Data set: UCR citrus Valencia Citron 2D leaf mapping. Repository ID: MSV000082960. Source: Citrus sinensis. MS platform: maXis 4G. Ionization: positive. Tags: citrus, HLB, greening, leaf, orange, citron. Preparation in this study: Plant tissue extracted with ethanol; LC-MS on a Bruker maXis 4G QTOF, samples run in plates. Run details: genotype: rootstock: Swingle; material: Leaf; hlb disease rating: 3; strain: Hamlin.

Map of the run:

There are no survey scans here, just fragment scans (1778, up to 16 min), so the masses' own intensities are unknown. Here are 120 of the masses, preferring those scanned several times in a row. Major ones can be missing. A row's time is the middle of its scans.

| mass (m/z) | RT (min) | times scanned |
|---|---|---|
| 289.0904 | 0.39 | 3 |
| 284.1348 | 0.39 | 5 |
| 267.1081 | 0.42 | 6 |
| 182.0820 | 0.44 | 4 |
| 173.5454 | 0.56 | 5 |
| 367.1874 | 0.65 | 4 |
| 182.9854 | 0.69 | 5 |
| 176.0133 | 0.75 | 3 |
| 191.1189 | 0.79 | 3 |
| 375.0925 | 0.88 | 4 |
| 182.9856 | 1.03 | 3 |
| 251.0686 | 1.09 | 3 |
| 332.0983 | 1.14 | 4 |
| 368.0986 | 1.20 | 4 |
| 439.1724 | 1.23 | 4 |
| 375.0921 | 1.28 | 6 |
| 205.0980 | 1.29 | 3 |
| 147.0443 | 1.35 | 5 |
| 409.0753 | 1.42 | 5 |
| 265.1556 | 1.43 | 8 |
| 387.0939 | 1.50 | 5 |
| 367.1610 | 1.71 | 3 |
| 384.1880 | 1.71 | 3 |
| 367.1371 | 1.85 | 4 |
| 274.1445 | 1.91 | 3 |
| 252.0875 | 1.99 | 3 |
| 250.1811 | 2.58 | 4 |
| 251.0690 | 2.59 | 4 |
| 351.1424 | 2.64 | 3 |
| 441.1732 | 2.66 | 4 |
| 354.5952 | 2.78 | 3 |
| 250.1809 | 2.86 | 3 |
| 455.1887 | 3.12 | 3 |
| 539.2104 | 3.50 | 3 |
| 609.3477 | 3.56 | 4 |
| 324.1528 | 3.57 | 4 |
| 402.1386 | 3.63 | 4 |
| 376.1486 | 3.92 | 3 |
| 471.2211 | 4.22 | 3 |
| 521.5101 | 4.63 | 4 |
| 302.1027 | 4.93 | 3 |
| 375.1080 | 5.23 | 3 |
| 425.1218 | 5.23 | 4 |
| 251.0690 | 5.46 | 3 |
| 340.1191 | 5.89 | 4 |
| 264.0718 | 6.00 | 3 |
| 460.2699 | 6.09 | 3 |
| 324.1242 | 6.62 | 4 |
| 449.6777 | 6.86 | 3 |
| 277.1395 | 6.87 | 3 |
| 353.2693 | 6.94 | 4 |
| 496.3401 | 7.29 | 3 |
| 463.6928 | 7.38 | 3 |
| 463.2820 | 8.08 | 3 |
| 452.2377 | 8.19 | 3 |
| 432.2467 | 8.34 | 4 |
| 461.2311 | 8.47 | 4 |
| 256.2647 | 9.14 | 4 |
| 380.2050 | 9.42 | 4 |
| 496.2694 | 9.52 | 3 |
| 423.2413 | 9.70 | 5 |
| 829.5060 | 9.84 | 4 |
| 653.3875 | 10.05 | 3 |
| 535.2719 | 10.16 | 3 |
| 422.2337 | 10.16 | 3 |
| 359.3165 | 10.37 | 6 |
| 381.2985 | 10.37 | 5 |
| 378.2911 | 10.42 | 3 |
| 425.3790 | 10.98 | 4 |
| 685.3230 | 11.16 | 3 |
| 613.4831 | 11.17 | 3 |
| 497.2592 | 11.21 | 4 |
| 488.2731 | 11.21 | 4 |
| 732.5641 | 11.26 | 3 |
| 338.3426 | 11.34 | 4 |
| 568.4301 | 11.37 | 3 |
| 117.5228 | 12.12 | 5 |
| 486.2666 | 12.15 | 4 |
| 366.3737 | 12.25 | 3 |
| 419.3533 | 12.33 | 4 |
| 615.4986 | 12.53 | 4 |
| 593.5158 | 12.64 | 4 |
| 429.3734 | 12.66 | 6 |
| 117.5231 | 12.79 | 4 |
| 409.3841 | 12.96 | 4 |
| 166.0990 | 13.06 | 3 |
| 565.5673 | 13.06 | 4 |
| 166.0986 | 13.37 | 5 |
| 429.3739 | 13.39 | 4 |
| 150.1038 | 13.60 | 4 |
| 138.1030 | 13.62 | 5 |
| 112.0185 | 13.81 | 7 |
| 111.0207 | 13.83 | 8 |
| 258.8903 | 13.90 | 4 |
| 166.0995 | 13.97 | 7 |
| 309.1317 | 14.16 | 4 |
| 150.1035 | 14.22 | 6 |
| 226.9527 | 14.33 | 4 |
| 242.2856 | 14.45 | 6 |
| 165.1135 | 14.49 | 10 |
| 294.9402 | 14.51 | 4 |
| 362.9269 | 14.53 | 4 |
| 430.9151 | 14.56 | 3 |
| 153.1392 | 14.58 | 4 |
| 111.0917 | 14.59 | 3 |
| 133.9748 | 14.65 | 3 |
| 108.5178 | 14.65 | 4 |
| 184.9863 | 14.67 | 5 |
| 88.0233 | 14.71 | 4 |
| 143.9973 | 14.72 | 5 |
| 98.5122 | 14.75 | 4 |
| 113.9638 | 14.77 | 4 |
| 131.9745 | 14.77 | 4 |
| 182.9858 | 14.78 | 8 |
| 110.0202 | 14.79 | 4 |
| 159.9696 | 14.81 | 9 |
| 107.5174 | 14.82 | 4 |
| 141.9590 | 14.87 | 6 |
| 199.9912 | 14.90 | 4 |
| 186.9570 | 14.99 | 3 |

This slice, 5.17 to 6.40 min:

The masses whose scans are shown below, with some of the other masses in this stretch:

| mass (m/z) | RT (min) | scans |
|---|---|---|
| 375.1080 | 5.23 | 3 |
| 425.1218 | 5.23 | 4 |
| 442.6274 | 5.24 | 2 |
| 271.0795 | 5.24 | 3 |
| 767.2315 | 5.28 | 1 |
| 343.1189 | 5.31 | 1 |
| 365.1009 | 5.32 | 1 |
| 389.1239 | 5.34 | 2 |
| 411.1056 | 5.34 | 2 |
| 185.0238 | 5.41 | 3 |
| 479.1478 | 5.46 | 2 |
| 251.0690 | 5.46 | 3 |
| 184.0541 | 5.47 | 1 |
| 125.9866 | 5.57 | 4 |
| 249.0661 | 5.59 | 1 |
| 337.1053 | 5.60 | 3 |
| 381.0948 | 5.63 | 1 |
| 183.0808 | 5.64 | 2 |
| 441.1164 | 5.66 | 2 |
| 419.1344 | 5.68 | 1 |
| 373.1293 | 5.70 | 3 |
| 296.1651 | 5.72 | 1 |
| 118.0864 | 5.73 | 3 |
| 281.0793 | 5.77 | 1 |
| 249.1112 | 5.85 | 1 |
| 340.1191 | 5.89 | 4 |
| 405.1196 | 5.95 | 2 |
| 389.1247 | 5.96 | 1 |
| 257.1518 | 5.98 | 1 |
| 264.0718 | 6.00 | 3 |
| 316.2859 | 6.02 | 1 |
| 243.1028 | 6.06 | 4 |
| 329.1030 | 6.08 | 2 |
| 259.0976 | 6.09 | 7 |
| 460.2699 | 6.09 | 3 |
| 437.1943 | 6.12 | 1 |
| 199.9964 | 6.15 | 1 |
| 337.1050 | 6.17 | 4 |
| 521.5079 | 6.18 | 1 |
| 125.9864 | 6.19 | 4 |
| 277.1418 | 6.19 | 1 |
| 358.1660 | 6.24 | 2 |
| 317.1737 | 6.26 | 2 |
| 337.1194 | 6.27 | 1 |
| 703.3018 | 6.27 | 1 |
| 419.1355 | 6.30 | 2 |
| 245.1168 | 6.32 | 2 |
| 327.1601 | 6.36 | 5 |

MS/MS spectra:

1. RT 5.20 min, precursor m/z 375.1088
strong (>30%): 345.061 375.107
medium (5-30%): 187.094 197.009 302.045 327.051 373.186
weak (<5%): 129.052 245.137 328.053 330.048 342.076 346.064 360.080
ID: Likely formula C19H18O8 ([M+H]+, ion C19H19O8+). A better scan would help confirm this.
Peak formulas, by exact mass:
  197.009 = C8H5O6+ (C11H14O2 lost)
  327.051 = C17H11O7+
  345.061 = C17H13O8+ (C2H6 lost)
  375.107 = C19H19O8+ precursor

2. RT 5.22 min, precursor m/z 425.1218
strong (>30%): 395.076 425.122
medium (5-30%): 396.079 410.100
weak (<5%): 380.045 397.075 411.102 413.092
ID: [M+Na]+ of C21H22O8, probably Nobiletin, COc1ccc(-c2cc(=O)c3c(OC)c(OC)c(OC)c(OC)c3o2)cc1OC. Class: Flavonoids.
Candidates for C21H22O8 [M+Na]+, with the chance of each:
  Nobiletin, COc1ccc(-c2cc(=O)c3c(OC)c(OC)c(OC)c(OC)c3o2)cc1OC (0.72)
  not listed (0.28)
Peak formulas, by exact mass:
  395.076 = C19H16NaO8+ (C2H6 lost)
  425.122 = C21H22NaO8+ precursor

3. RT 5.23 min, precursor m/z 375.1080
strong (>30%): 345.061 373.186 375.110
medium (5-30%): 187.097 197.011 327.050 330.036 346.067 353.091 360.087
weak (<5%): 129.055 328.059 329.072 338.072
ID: Composition C19H19O8+; not identified further.

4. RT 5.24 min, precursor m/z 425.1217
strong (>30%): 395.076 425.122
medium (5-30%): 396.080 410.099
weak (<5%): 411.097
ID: [M+Na]+ of C21H22O8, probably Nobiletin, COc1ccc(-c2cc(=O)c3c(OC)c(OC)c(OC)c(OC)c3o2)cc1OC. Class: Flavonoids.
Candidates for C21H22O8 [M+Na]+, with the chance of each:
  Nobiletin, COc1ccc(-c2cc(=O)c3c(OC)c(OC)c(OC)c(OC)c3o2)cc1OC (0.72)
  not listed (0.28)
Peak formulas, by exact mass:
  395.076 = C19H16NaO8+ (C2H6 lost)
  425.122 = C21H22NaO8+ precursor

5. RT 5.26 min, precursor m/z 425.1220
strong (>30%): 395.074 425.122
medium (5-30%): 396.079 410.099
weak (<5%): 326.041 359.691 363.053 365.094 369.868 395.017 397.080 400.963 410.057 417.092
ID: Likely formula C21H22O8 ([M+Na]+, ion C21H22NaO8+). A better scan would help confirm this.
Peak formulas, by exact mass:
  395.074 = C19H16NaO8+ (C2H6 lost)
  425.122 = C21H22NaO8+ precursor

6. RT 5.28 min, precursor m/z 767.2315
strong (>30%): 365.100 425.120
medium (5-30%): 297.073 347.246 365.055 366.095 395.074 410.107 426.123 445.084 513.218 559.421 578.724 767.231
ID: Composition C40H40NaO14+; not identified further. A better scan would help confirm this.
Candidates for C20H20O7 [2M+Na]+, with the chance of each:
  Tangeritin, COc1ccc(-c2cc(=O)c3c(OC)c(OC)c(OC)c(OC)c3o2)cc1 (0.14)
  not listed (0.86)
Peak formulas, by exact mass:
  297.073 = C15H14NaO5+
  767.231 = C40H40NaO14+ precursor

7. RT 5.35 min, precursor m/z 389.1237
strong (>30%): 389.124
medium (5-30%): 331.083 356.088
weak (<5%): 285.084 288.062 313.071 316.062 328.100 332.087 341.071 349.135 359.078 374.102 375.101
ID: [M+H]+ of C20H20O8: Artemetin, COc1ccc(-c2oc3cc(OC)c(OC)c(O)c3c(=O)c2OC)cc1OC, or an isomer much like it. Class: Flavonoids.
Candidates for C20H20O8 [M+H]+, with the chance of each:
  Artemetin, COc1ccc(-c2oc3cc(OC)c(OC)c(O)c3c(=O)c2OC)cc1OC (0.21)
  not listed (0.79)
Peak formulas, by exact mass:
  313.071 = C17H13O6+ (C3H8O2 lost)
  331.083 = C17H15O7+ (C3H6O lost)
  359.078 = C18H15O8+ (C2H6 lost)
  389.124 = C20H21O8+ precursor

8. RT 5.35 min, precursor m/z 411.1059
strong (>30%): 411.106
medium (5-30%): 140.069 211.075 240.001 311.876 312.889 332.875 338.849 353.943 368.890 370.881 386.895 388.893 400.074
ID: Comes out with scan 7, and together they fit one molecule, C20H20O8, as [M+H]+ there and [M+Na]+ here. So this ion is probably C20H20NaO8+.

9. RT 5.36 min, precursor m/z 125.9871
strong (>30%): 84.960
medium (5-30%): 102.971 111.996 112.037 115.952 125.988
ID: Reads as calcium adduct ion (CaC3H4NO2+).

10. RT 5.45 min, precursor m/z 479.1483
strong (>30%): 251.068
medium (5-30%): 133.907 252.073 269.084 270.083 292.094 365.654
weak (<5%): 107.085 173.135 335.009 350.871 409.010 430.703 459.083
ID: Composition C28H24NaO6+; not identified further. A better scan would help confirm this.
Peak formulas, by exact mass:
  107.085 = C8H11+
  251.068 = C14H12NaO3+

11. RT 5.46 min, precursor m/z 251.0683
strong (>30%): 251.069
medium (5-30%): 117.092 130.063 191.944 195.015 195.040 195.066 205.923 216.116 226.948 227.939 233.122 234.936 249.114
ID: Composition C14H12NaO3+; not identified further. Another ion of the same compound would help confirm this.

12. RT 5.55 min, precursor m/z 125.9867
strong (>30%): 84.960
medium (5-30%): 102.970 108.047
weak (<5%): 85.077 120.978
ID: Reads as calcium adduct ion (CaC3H4NO2+).

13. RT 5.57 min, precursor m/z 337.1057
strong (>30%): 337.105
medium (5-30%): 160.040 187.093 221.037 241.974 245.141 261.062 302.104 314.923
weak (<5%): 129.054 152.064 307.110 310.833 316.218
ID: Composition C18H18NaO5+; not identified further. Another ion of the same compound would help confirm this.

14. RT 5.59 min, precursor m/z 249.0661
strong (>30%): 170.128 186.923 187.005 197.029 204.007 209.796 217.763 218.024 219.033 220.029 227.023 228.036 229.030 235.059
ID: Mass differences fit CH5N to 218.024, C2H7N to 204.007.

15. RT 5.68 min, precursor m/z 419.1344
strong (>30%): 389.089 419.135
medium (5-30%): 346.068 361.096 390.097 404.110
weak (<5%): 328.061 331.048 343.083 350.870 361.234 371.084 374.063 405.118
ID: Likely formula C21H22O9 ([M+H]+, ion C21H23O9+).
Peak formulas, by exact mass:
  331.048 = C16H11O8+ (C5H12O lost)
  343.083 = C18H15O7+ (C3H8O2 lost)
  389.089 = C19H17O9+ (C2H6 lost)
  405.118 = C20H21O9+ (CH2 lost)
  419.135 = C21H23O9+ precursor

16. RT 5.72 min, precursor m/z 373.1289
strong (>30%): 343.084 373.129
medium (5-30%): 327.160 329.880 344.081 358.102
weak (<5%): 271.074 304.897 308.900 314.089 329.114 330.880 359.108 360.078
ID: Tentatively Tangeritin, COc1ccc(-c2cc(=O)c3c(OC)c(OC)c(OC)c(OC)c3o2)cc1 or a related isomer (C20H20O7, [M+H]+).
Candidates for C20H20O7 [M+H]+, with the chance of each:
  Tangeritin, COc1ccc(-c2cc(=O)c3c(OC)c(OC)c(OC)c(OC)c3o2)cc1 (0.34)
  Auranetin, COc1ccc(-c2oc3c(OC)c(OC)c(OC)cc3c(=O)c2OC)cc1 (0.04)
  not listed (0.62)
Peak formulas, by exact mass:
  271.074 = C19H11O2+
  343.084 = C18H15O7+ (C2H6 lost)
  373.129 = C20H21O7+ precursor

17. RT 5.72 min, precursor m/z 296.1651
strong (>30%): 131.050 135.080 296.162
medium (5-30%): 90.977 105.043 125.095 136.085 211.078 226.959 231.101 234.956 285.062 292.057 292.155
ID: Best ion formula, uncertain: C19H22NO2+.
Peak formulas, by exact mass:
  125.095 = C8H13O+ (C11H9NO lost)
  131.050 = C9H7O+ (C10H15NO lost)
  135.080 = C9H11O+ (C10H11NO lost)
  296.162 = C19H22NO2+ precursor

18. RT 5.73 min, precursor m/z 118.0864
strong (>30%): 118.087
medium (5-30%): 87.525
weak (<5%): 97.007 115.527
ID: Best ion formula, uncertain: C5H12NO2+. A better scan would help confirm this.

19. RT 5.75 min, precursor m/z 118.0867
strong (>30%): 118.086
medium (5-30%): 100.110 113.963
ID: Best ion formula, uncertain: C5H12NO2+. A better scan would help confirm this.

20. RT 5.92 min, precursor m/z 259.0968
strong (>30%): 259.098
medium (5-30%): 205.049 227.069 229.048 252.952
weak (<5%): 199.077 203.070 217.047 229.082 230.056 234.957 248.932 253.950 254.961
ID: Composition C15H15O4+; not identified further.

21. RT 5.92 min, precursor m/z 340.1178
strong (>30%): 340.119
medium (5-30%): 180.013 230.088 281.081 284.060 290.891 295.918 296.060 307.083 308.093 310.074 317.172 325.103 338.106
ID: Best ion formula, uncertain: C19H18NO5+.

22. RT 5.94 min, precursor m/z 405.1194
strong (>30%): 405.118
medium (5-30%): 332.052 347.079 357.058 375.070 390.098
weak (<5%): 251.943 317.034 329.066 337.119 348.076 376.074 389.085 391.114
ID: Likely formula C20H20O9 ([M+H]+, ion C20H21O9+). A better scan would help confirm this.
Candidates for C20H20O9 [M+H]+, with the chance of each:
  5,4'-Dihydroxy-3,6,7,8,3'-pentamethoxyflavone, COc1cc(-c2oc3c(OC)c(OC)c(OC)c(O)c3c(=O)c2OC)ccc1O (0.11)
  COc1ccc(-c2oc3c(OC)c(OC)c(O)c(O)c3c(=O)c2OC)cc1OC (0.07)
  5,3'-dihydroxy-3,6,7,8,4'-pentamethoxyflavone, COc1ccc(-c2oc3c(OC)c(OC)c(OC)c(O)c3c(=O)c2OC)cc1O (0.06)
  COc1cc(-c2oc3c(OC)c(OC)c(O)c(OC)c3c(=O)c2OC)ccc1O (0.03)
  3,5-dihydroxy-6,7,8,3',4'-pentamethoxyflavone, COc1ccc(-c2oc3c(OC)c(OC)c(OC)c(O)c3c(=O)c2O)cc1OC (0.03)
  not listed (0.70)
Peak formulas, by exact mass:
  329.066 = C17H13O7+ (C3H8O2 lost)
  347.079 = C17H15O8+ (C3H6O lost)
  357.058 = C18H13O8+
  375.070 = C18H15O9+ (C2H6 lost)
  389.085 = C19H17O9+ (CH4 lost)
  405.118 = C20H21O9+ precursor

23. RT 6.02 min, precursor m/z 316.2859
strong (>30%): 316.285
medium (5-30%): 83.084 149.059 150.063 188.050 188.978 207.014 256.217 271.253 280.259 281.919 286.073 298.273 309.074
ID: Best ion formula, uncertain: C18H38NO3+.

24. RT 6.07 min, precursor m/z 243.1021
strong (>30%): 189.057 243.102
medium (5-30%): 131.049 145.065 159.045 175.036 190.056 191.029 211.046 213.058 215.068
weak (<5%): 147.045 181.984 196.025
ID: Composition C15H15O3+; not identified further.

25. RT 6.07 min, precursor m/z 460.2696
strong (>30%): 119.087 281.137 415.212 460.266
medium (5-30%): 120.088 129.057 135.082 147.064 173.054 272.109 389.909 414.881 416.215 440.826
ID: Mass differences fit C2H7N to 415.212. Fragments with one fitting formula: 173.054 C6H9N2O4+.

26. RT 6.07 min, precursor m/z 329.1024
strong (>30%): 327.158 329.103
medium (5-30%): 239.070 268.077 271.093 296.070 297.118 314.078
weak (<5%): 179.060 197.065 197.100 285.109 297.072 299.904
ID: Best ion formula, uncertain: C18H17O6+.

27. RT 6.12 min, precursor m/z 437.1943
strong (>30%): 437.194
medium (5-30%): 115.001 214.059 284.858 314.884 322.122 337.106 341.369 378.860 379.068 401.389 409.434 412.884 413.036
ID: Best ion formula, uncertain: C24H30NaO6+. Another ion of the same compound would help confirm this.

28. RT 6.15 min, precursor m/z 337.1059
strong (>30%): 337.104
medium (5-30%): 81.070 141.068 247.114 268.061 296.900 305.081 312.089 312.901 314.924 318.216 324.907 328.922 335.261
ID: Mass differences fit CH4O to 305.081. Fragments with one fitting formula: 81.070 C6H9+.

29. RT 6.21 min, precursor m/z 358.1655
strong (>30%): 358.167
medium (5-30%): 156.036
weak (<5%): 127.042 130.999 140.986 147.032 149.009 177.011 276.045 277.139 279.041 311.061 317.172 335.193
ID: Best ion formula, uncertain: C20H24NO5+. A better scan would help confirm this.

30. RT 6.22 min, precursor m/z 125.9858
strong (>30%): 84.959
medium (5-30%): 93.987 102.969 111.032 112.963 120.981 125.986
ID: Reads as calcium adduct ion (CaC3H4NO2+).

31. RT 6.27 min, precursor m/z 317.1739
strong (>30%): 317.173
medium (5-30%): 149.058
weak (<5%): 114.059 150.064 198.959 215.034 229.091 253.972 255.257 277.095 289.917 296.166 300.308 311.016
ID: Best ion formula, uncertain: C17H26NaO4+. A better scan would help confirm this.
Candidates for C17H26O4 [M+Na]+, with the chance of each:
  Embelin, CCCCCCCCCCCC1=C(O)C(=O)C=C(O)C1=O (0.11)
  not listed (0.89)

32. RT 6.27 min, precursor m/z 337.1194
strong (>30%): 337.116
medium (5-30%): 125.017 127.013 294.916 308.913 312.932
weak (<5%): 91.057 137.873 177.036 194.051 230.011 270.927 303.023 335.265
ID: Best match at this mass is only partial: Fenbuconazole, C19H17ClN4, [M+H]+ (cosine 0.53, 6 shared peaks).

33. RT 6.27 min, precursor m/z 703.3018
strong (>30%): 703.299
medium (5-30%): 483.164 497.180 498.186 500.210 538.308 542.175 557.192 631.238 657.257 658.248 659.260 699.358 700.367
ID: Mass differences fit C2H6O to 657.257.

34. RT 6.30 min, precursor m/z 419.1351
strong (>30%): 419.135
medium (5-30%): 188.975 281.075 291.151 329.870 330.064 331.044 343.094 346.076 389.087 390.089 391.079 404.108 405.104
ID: Best ion formula, uncertain: C21H23O9+. A better scan would help confirm this.

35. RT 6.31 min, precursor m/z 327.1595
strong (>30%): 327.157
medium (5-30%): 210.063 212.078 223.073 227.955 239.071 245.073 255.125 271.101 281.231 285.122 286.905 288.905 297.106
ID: Best ion formula, uncertain: C20H23O4+. A better scan would help confirm this.

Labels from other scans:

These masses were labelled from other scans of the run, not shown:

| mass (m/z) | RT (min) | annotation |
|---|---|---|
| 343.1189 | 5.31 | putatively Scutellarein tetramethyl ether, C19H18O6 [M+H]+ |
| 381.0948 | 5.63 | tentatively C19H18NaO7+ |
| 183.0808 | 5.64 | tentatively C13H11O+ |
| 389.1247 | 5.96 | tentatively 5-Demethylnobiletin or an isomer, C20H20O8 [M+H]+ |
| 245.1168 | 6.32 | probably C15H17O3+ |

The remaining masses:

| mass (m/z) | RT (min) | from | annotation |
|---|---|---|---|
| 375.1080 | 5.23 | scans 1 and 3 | probably C19H18O8 [M+H]+ |
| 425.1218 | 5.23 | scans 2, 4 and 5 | likely Nobiletin, C21H22O8 [M+Na]+ |
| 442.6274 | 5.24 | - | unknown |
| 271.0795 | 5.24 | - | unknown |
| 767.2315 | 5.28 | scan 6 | probably C40H40NaO14+ |
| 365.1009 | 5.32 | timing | probably [M+Na]+ of the molecule that gives 343.1189 (putatively Scutellarein tetramethyl ether) |
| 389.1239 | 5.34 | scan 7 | Artemetin or an isomer, C20H20O8 [M+H]+ |
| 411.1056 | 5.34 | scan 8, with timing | probably [M+Na]+ of the molecule that gives 389.1239 (Artemetin or an isomer) |
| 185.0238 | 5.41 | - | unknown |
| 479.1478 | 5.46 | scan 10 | probably C28H24NaO6+ |
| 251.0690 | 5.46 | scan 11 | probably C14H12NaO3+ |
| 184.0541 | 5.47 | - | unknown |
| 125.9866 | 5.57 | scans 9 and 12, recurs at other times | probably a calcium adduct ion (perhaps background, or a peak's tail) |
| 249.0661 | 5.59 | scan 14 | unknown |
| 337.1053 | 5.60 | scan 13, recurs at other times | probably C18H18NaO5+ (perhaps background, or a peak's tail) |
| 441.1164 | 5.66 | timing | probably [M+Na]+ of the molecule that gives 419.1344 (C21H22O9) |
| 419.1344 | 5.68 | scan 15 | probably C21H22O9 [M+H]+ |
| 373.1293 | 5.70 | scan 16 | tentatively Tangeritin or an isomer, C20H20O7 [M+H]+ |
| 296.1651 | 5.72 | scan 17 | tentatively C19H22NO2+ |
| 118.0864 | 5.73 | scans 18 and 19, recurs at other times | tentatively C5H12NO2+ (perhaps background, or a peak's tail) |
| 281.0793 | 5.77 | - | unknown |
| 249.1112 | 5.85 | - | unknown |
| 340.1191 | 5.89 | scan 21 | tentatively C19H18NO5+ |
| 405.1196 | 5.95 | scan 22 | probably C20H20O9 [M+H]+ |
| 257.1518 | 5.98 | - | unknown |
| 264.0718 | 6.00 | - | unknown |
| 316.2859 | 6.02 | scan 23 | tentatively C18H38NO3+ |
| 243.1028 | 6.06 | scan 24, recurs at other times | probably C15H15O3+ (perhaps background, or a peak's tail) |
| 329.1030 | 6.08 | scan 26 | tentatively C18H17O6+ |
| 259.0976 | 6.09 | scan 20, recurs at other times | probably C15H15O4+ (perhaps background, or a peak's tail) |
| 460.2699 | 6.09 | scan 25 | unknown |
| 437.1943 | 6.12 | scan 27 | tentatively C24H30NaO6+ |
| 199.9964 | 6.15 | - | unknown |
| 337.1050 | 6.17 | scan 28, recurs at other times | unknown (perhaps background, or a peak's tail) |
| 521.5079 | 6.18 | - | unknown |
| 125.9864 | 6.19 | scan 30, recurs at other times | probably a calcium adduct ion (perhaps background, or a peak's tail) |
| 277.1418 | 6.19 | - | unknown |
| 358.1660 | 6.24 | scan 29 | tentatively C20H24NO5+ |
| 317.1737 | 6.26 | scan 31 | tentatively C17H26NaO4+ |
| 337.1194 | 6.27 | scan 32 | unknown |
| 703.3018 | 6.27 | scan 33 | unknown |
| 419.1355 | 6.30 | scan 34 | tentatively C21H23O9+ |
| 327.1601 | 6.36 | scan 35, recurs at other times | tentatively C20H23O4+ (perhaps background, or a peak's tail) |

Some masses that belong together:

- At 5.31 min, 2 masses probably come from one molecule, putatively Scutellarein tetramethyl ether (C19H18O6): 343.1189 [M+H]+ and 365.1009 [M+Na]+.
- At 5.34 min, 2 masses probably come from one molecule, Artemetin or an isomer (C20H20O8): 389.1239 [M+H]+ and 411.1056 [M+Na]+.
- At 5.68 min, 2 masses probably come from one molecule, C21H22O9: 419.1344 [M+H]+ and 441.1164 [M+Na]+.